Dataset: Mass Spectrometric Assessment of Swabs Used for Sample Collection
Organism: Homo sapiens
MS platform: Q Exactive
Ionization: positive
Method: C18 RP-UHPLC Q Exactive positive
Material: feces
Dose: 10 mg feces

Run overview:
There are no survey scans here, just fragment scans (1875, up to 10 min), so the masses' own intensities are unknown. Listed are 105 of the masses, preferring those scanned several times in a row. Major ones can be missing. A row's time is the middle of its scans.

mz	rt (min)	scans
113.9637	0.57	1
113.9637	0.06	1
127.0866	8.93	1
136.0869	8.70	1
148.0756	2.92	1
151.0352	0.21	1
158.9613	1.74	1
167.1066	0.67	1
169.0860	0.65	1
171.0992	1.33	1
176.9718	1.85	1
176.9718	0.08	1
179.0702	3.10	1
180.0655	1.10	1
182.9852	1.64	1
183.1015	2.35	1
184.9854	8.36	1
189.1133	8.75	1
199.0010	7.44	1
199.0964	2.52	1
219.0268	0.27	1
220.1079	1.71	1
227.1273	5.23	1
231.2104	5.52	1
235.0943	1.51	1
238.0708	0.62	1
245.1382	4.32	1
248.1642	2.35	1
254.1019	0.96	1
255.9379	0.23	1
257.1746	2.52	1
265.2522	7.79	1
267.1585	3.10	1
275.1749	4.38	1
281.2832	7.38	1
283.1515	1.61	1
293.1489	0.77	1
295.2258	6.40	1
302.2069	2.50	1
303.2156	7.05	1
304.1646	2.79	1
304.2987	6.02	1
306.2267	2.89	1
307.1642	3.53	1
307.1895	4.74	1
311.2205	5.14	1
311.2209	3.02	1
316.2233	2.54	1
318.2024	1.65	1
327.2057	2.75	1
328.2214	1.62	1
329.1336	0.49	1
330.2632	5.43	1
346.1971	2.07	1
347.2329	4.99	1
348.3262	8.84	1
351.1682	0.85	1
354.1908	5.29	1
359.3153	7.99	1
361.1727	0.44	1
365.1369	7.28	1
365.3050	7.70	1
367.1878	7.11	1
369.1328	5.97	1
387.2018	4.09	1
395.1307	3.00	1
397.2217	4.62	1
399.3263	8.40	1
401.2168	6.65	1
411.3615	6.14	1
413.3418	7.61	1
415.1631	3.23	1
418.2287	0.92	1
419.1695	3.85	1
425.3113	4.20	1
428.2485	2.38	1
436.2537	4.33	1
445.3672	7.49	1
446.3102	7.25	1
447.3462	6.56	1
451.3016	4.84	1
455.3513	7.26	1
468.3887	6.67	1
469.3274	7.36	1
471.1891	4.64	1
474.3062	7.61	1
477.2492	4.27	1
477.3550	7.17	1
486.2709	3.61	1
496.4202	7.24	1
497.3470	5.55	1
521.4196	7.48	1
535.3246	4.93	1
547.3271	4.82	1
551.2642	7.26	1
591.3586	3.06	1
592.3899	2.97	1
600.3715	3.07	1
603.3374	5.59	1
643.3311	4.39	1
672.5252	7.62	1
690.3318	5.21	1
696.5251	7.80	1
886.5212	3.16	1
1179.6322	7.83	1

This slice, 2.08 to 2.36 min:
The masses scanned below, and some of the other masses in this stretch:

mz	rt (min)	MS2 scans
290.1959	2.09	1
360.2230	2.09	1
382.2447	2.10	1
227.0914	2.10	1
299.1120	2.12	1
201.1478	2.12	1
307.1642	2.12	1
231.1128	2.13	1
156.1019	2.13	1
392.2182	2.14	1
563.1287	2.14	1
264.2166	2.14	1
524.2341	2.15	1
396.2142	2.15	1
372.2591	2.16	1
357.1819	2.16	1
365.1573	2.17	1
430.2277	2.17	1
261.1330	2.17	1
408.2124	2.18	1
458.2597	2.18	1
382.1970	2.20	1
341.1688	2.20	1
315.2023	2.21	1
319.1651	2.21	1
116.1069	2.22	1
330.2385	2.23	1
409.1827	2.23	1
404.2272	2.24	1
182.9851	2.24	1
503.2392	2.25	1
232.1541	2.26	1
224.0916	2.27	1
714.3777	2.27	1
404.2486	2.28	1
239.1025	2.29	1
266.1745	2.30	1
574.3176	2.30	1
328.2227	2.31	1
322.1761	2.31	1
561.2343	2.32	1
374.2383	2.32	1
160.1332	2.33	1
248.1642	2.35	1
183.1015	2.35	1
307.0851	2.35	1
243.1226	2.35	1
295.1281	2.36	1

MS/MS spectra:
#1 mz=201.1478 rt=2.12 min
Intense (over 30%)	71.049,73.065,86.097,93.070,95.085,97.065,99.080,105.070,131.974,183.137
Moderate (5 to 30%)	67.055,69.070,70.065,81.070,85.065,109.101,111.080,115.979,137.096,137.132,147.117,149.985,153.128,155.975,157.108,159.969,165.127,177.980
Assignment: Losses from the precursor: H2O to 183.137, 2 H2O to 165.127, 3 H2O to 147.117, CH2O2 + H2O to 137.132. Fragments with one fitting formula: 153.128 C10H17O+, 137.132 C10H17+, 109.101 C8H13+, 97.065 C6H9O+, 95.085 C7H11+, 85.065 C5H9O+, 81.070 C6H9+, 73.065 C4H9O+, 71.049 C4H7O+, 69.070 C5H9+, 67.055 C5H7+. No confident formula. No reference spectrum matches.

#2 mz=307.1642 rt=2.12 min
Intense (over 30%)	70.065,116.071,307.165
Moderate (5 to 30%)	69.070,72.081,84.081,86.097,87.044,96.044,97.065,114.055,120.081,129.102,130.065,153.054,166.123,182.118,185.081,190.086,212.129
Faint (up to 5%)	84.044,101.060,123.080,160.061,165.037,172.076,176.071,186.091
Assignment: Composition C16H23N2O4+; not identified further. Class: Carboxylic acids and derivatives.
Peak formulas, by exact mass:
  m/z 307.165 C16H23N2O4+ (precursor)
  m/z 212.129 C11H18NO3+
  m/z 190.086 C11H12NO2+
  m/z 186.091 C12H12NO+
  m/z 185.081 C9H13O4+
  m/z 182.118 C10H16NO2+
  m/z 176.071 C10H10NO2+
  m/z 172.076 C11H10NO+
  m/z 166.123 C10H16NO+
  m/z 160.061 C6H10NO4+
  m/z 153.054 C8H9O3+
  m/z 130.065 C9H8N+
  m/z 129.102 C6H13N2O+
  m/z 123.080 C8H11O+
  m/z 120.081 C8H10N+
  m/z 116.071 C5H10NO2+
  m/z 114.055 C5H8NO2+
  m/z 101.060 C5H9O2+
  m/z 97.065 C6H9O+
  m/z 96.044 C5H6NO+
  m/z 87.044 C4H7O2+
  m/z 86.097 C5H12N+
  m/z 84.081 C5H10N+
  m/z 84.044 C4H6NO+
  m/z 72.081 C4H10N+
  m/z 70.065 C4H8N+
  m/z 69.070 C5H9+

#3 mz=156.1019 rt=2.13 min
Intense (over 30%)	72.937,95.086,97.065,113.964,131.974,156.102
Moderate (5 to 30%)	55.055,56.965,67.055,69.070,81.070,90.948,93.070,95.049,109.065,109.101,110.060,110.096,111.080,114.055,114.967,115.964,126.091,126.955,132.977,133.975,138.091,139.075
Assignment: Composition C8H14NO2+; not identified further.

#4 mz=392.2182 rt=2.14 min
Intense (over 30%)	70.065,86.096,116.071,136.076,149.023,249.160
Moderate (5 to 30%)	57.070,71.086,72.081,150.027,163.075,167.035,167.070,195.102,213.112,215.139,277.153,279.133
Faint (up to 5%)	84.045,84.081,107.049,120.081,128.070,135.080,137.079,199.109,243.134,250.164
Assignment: C20H30N3O5+; most likely C20H29N3O5 as [M+H]+. No structure assigned.
Candidates for C20H29N3O5 [M+H]+, with the chance of each:
  Leu-Tyr-Pro, CC(C)CC(N)C(=O)NC(Cc1ccc(O)cc1)C(=O)N1CCCC1C(=O)O 20%
  Ile-Tyr-Pro, CCC(C)C(N)C(=O)NC(Cc1ccc(O)cc1)C(=O)N1CCCC1C(=O)O 11%
  not listed 69%
Peak formulas, by exact mass:
  m/z 279.133 C14H19N2O4+
  m/z 277.153 C15H21N2O3+
  m/z 249.160 C14H21N2O2+
  m/z 215.139 C10H19N2O3+
  m/z 213.112 C11H17O4+
  m/z 195.102 C11H15O3+
  m/z 167.070 C9H11O3+
  m/z 167.035 C8H7O4+
  m/z 163.075 C10H11O2+
  m/z 149.023 C8H5O3+
  m/z 136.076 C8H10NO+
  m/z 120.081 C8H10N+
  m/z 116.071 C5H10NO2+
  m/z 86.096 C5H12N+
  m/z 84.081 C5H10N+
  m/z 72.081 C4H10N+
  m/z 71.086 C5H11+
  m/z 70.065 C4H8N+
  m/z 57.070 C4H9+

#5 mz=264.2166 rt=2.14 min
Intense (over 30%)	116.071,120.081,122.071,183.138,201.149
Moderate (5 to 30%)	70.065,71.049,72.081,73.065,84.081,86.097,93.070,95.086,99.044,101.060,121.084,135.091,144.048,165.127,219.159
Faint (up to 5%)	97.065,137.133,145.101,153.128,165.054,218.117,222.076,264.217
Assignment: Ion formula probably C13H30NO4+.
Peak formulas, by exact mass:
  m/z 264.217 C13H30NO4+ (precursor)
  m/z 219.159 C11H23O4+
  m/z 201.149 C11H21O3+
  m/z 183.138 C11H19O2+
  m/z 165.127 C11H17O+
  m/z 153.128 C10H17O+
  m/z 137.133 C10H17+
  m/z 101.060 C5H9O2+
  m/z 99.044 C5H7O2+
  m/z 97.065 C6H9O+
  m/z 95.086 C7H11+
  m/z 93.070 C7H9+
  m/z 73.065 C4H9O+
  m/z 71.049 C4H7O+

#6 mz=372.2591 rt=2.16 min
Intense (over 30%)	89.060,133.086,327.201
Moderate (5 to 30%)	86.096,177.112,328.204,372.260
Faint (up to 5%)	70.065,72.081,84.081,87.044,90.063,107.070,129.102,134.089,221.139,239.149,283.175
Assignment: C16H38NO8+; most likely C16H34O8 as [M+NH4]+. No structure assigned. Class: Organooxygen compounds.
Peak formulas, by exact mass:
  m/z 372.260 C16H38NO8+ (precursor)
  m/z 327.201 C14H31O8+
  m/z 239.149 C10H23O6+
  m/z 177.112 C8H17O4+
  m/z 133.086 C6H13O3+
  m/z 89.060 C4H9O2+

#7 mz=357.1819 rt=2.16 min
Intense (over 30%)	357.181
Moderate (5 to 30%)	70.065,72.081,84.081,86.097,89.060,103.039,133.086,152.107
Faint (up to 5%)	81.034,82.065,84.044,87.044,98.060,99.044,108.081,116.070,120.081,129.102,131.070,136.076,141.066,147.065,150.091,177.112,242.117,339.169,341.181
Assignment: Fragments with one fitting formula: 141.066 C6H9N2O2+, 136.076 C8H10NO+, 129.102 C6H13N2O+, 120.081 C8H10N+, 116.070 C5H10NO2+, 108.081 C7H10N+, 103.039 C4H7O3+, 89.060 C4H9O2+, 87.044 C4H7O2+, 86.097 C5H12N+, 84.081 C5H10N+, 84.044 C4H6NO+, 82.065 C5H8N+, 81.034 C5H5O+, 72.081 C4H10N+, 70.065 C4H8N+. Candidate ion formulas, none certain: C20H25N2O4+, score 0.29. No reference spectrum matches.

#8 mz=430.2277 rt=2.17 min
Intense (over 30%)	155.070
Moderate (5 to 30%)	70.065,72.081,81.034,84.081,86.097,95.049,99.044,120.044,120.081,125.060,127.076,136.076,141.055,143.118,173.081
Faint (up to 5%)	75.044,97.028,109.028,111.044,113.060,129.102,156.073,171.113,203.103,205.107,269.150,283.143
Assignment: Ion formula probably C17H36NO11+. This scan alone may not settle the call.
Peak formulas, by exact mass:
  m/z 205.107 C9H17O5+
  m/z 173.081 C8H13O4+
  m/z 155.070 C8H11O3+
  m/z 141.055 C7H9O3+
  m/z 127.076 C7H11O2+
  m/z 125.060 C7H9O2+
  m/z 111.044 C6H7O2+
  m/z 99.044 C5H7O2+
  m/z 95.049 C6H7O+
  m/z 81.034 C5H5O+
  m/z 75.044 C3H7O2+

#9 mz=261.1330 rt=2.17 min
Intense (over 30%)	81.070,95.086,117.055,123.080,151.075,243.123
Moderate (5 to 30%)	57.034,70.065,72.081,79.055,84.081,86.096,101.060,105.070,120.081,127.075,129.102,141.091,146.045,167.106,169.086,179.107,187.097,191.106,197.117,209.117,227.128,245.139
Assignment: Level 4: C12H20O6 | [M+H]+.
Peak formulas, by exact mass:
  m/z 243.123 C12H19O5+
  m/z 197.117 C11H17O3+
  m/z 187.097 C9H15O4+
  m/z 179.107 C11H15O2+
  m/z 169.086 C9H13O3+
  m/z 167.106 C10H15O2+
  m/z 151.075 C9H11O2+
  m/z 141.091 C8H13O2+
  m/z 127.075 C7H11O2+
  m/z 123.080 C8H11O+
  m/z 117.055 C5H9O3+
  m/z 105.070 C8H9+
  m/z 101.060 C5H9O2+
  m/z 95.086 C7H11+
  m/z 81.070 C6H9+
  m/z 79.055 C6H7+
  m/z 57.034 C3H5O+

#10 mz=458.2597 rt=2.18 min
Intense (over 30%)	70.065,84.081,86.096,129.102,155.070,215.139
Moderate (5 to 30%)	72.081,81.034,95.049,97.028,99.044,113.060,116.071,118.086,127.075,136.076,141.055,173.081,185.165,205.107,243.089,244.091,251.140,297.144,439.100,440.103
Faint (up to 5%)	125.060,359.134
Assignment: Composition C19H40NO11+; not identified further. This scan alone may not settle the call.
Peak formulas, by exact mass:
  m/z 243.089 C14H13NO3+•
  m/z 205.107 C9H17O5+
  m/z 173.081 C8H13O4+
  m/z 155.070 C8H11O3+
  m/z 141.055 C7H9O3+
  m/z 127.075 C7H11O2+
  m/z 125.060 C7H9O2+
  m/z 113.060 C6H9O2+
  m/z 99.044 C5H7O2+
  m/z 97.028 C5H5O2+
  m/z 95.049 C6H7O+
  m/z 81.034 C5H5O+

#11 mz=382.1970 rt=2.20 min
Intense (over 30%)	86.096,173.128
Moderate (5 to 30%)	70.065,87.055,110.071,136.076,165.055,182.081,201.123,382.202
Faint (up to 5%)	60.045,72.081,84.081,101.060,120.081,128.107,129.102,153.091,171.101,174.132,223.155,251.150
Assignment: C18H28N3O6+; most likely C18H27N3O6 as [M+H]+. No structure assigned. Class: Polypeptides.
Peak formulas, by exact mass:
  m/z 201.123 C9H17N2O3+
  m/z 182.081 C9H12NO3+
  m/z 173.128 C8H17N2O2+
  m/z 165.055 C9H9O3+
  m/z 153.091 C9H13O2+
  m/z 136.076 C8H10NO+
  m/z 128.107 C7H14NO+
  m/z 110.071 C5H8N3+
  m/z 87.055 C3H7N2O+
  m/z 86.096 C5H12N+
  m/z 84.081 C5H10N+
  m/z 70.065 C4H8N+
  m/z 60.045 C2H6NO+

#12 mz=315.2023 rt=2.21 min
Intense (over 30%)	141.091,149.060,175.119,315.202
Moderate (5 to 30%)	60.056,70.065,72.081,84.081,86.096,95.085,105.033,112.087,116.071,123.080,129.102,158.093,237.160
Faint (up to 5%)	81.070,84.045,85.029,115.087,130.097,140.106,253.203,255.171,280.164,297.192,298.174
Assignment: C14H27N4O4+; most likely C14H26N4O4 as [M+H]+. No structure assigned. Class: Carboxylic acids and derivatives.
Candidates for C14H26N4O4 [M+H]+, with the chance of each:
  CCCCC(=O)CCC(=O)NC(CCCNC(=N)N)C(=O)O (in silico) 17%
  not listed 83%
Peak formulas, by exact mass:
  m/z 315.202 C14H27N4O4+ (precursor)
  m/z 297.192 C14H25N4O3+
  m/z 280.164 C14H22N3O3+
  m/z 255.171 C13H23N2O3+
  m/z 253.203 C13H25N4O+
  m/z 237.160 C13H21N2O2+
  m/z 175.119 C6H15N4O2+
  m/z 158.093 C6H12N3O2+
  m/z 149.060 C9H9O2+
  m/z 141.091 C8H13O2+
  m/z 140.106 C8H14NO+
  m/z 130.097 C5H12N3O+
  m/z 129.102 C6H13N2O+
  m/z 123.080 C8H11O+
  m/z 116.071 C5H10NO2+
  m/z 115.087 C5H11N2O+
  m/z 112.087 C5H10N3+
  m/z 105.033 C7H5O+
  m/z 95.085 C7H11+
  m/z 86.096 C5H12N+
  m/z 85.029 C4H5O2+
  m/z 84.081 C5H10N+
  m/z 84.045 C4H6NO+
  m/z 81.070 C6H9+
  m/z 72.081 C4H10N+
  m/z 70.065 C4H8N+

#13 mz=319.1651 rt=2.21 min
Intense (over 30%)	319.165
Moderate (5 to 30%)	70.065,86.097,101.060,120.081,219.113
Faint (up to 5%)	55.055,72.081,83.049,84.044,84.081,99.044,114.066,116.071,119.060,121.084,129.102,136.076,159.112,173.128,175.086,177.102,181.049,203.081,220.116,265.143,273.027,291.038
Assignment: Fragments with one fitting formula: 120.081 C8H10N+, 119.060 C7H7N2+, 116.071 C5H10NO2+, 114.066 C4H8N3O+, 86.097 C5H12N+, 84.081 C5H10N+, 84.044 C4H6NO+, 83.049 C5H7O+, 72.081 C4H10N+, 70.065 C4H8N+, 55.055 C4H7+. Candidate ion formulas, none certain: C17H23N2O4+, score 0.48. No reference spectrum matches.

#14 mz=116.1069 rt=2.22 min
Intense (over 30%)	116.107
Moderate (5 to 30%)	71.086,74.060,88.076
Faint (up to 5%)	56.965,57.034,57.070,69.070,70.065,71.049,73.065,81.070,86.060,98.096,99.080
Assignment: Composition C6H14NO+; not identified further. Class: Fatty Acyls.
Peak formulas, by exact mass:
  m/z 116.107 C6H14NO+ (precursor)
  m/z 99.080 C6H11O+
  m/z 88.076 C4H10NO+
  m/z 86.060 C4H8NO+
  m/z 74.060 C3H8NO+
  m/z 71.086 C5H11+
  m/z 71.049 C4H7O+
  m/z 70.065 C4H8N+
  m/z 69.070 C5H9+
  m/z 57.070 C4H9+
  m/z 57.034 C3H5O+

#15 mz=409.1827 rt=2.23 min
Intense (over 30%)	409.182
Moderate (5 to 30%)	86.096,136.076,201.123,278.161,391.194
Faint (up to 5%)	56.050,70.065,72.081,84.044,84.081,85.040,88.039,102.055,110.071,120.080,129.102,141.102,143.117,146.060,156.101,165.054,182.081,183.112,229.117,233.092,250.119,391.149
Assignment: Fragments with one fitting formula: 136.076 C8H10NO+, 120.080 C8H10N+, 86.096 C5H12N+, 84.081 C5H10N+, 84.044 C4H6NO+, 72.081 C4H10N+, 70.065 C4H8N+. No confident formula. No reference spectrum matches.

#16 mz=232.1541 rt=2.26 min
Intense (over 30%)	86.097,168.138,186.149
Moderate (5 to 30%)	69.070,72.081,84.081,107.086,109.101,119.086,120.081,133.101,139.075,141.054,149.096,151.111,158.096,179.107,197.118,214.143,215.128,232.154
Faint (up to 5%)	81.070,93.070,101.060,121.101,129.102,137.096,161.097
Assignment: Composition C11H22NO4+; not identified further.
Peak formulas, by exact mass:
  m/z 232.154 C11H22NO4+ (precursor)
  m/z 215.128 C11H19O4+
  m/z 214.143 C11H20NO3+
  m/z 197.118 C11H17O3+
  m/z 186.149 C10H20NO2+
  m/z 179.107 C11H15O2+
  m/z 168.138 C10H18NO+
  m/z 161.097 C11H13O+
  m/z 151.111 C10H15O+
  m/z 149.096 C10H13O+
  m/z 139.075 C8H11O2+
  m/z 137.096 C9H13O+
  m/z 133.101 C10H13+
  m/z 121.101 C9H13+
  m/z 120.081 C8H10N+
  m/z 119.086 C9H11+
  m/z 109.101 C8H13+
  m/z 107.086 C8H11+
  m/z 101.060 C5H9O2+
  m/z 93.070 C7H9+
  m/z 86.097 C5H12N+
  m/z 84.081 C5H10N+
  m/z 81.070 C6H9+
  m/z 72.081 C4H10N+
  m/z 69.070 C5H9+

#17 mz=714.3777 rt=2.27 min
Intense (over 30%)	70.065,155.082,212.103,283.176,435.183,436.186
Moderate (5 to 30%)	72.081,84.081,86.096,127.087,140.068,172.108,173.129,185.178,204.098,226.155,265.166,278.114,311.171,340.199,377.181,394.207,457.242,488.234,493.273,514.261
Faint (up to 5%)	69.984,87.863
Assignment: Fragments with one fitting formula: 172.108 C7H14N3O2+, 155.082 C7H11N2O2+, 86.096 C5H12N+, 84.081 C5H10N+, 72.081 C4H10N+, 70.065 C4H8N+. No confident formula. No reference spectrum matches.

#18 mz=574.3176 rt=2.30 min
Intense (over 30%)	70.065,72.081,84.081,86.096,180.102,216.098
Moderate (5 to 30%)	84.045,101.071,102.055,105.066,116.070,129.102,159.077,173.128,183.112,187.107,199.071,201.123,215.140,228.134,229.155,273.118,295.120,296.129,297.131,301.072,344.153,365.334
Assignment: Fragments with one fitting formula: 159.077 C6H11N2O3+, 116.070 C5H10NO2+, 102.055 C4H8NO2+, 101.071 C4H9N2O+, 86.096 C5H12N+, 84.081 C5H10N+, 84.045 C4H6NO+, 72.081 C4H10N+, 70.065 C4H8N+. No confident formula. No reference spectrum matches.

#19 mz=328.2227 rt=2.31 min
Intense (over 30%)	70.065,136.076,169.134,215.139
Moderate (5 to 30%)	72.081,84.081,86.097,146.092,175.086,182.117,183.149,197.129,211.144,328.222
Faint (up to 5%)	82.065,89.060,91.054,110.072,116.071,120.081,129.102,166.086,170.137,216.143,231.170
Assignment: Tentatively Ile-Pro-Val, CCC(C)C(N)C(=O)N1CCCC1C(=O)NC(C(=O)O)C(C)C or a related isomer (C16H29N3O4, [M+H]+).
Peak formulas, by exact mass:
  m/z 328.222 C16H30N3O4+ (precursor)
  m/z 231.170 C11H23N2O3+
  m/z 215.139 C10H19N2O3+
  m/z 211.144 C11H19N2O2+
  m/z 197.129 C10H17N2O2+
  m/z 183.149 C10H19N2O+
  m/z 182.117 C10H16NO2+
  m/z 175.086 C10H11N2O+
  m/z 169.134 C9H17N2O+
  m/z 146.092 C5H12N3O2+
  m/z 136.076 C8H10NO+
  m/z 120.081 C8H10N+
  m/z 86.097 C5H12N+
  m/z 84.081 C5H10N+
  m/z 72.081 C4H10N+
  m/z 70.065 C4H8N+

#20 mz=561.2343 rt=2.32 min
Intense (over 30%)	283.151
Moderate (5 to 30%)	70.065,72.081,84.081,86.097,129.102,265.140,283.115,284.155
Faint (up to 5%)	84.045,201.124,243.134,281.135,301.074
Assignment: Fragments with one fitting formula: 86.097 C5H12N+, 84.081 C5H10N+, 72.081 C4H10N+, 70.065 C4H8N+. No confident formula. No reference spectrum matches.

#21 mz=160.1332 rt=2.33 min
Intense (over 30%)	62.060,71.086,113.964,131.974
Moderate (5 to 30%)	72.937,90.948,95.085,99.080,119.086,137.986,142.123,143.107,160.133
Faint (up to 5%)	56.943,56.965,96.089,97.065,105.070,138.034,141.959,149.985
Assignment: Composition C8H18NO2+; not identified further. Class: Organonitrogen compounds.
Peak formulas, by exact mass:
  m/z 160.133 C8H18NO2+ (precursor)
  m/z 143.107 C8H15O2+
  m/z 142.123 C8H16NO+
  m/z 99.080 C6H11O+
  m/z 95.085 C7H11+
  m/z 71.086 C5H11+
  m/z 62.060 C2H8NO+

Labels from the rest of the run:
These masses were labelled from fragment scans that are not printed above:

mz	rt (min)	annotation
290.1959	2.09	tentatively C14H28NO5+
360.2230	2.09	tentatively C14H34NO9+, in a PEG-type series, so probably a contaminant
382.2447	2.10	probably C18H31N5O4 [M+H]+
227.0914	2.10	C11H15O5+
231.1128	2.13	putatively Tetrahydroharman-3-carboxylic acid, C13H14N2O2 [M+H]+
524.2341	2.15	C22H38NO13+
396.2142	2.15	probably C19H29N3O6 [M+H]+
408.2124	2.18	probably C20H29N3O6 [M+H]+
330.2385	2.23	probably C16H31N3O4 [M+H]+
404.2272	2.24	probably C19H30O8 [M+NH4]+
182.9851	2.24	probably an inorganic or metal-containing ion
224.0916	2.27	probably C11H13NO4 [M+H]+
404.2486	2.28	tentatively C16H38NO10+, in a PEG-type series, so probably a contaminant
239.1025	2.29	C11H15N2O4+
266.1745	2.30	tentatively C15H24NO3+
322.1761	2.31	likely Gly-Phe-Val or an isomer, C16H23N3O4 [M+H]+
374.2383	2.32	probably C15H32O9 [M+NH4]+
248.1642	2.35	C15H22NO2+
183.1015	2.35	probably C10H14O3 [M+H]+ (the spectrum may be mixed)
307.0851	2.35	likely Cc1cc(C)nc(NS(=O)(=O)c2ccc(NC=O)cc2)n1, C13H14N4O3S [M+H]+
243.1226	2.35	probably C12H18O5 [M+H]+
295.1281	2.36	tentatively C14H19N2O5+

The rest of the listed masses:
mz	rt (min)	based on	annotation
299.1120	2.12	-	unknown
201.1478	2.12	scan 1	unknown
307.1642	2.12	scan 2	C16H23N2O4+
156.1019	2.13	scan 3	probably C8H14NO2+
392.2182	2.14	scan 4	probably C20H29N3O5 [M+H]+
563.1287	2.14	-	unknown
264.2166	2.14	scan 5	tentatively C13H30NO4+
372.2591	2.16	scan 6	probably C16H34O8 [M+NH4]+
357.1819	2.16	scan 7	unknown
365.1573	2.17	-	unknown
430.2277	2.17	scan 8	tentatively C17H36NO11+
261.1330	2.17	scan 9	probably C12H20O6 [M+H]+
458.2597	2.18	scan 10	probably C19H40NO11+
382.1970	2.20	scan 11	probably C18H27N3O6 [M+H]+
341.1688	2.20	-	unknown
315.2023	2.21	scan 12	probably C14H26N4O4 [M+H]+
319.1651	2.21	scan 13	unknown
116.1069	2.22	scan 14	C6H14NO+
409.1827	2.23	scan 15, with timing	probably [M+Na]+ of the molecule that gives 404.2272 (C19H30O8)
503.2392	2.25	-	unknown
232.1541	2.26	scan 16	C11H22NO4+
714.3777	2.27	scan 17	unknown
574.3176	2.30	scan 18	unknown
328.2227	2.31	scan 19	tentatively Ile-Pro-Val or an isomer, C16H29N3O4 [M+H]+
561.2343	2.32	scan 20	unknown
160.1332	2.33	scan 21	C8H18NO2+

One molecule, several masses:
- At 2.24 min, 2 masses probably come from one molecule, C19H30O8: 404.2272 [M+NH4]+ and 409.1827 [M+Na]+.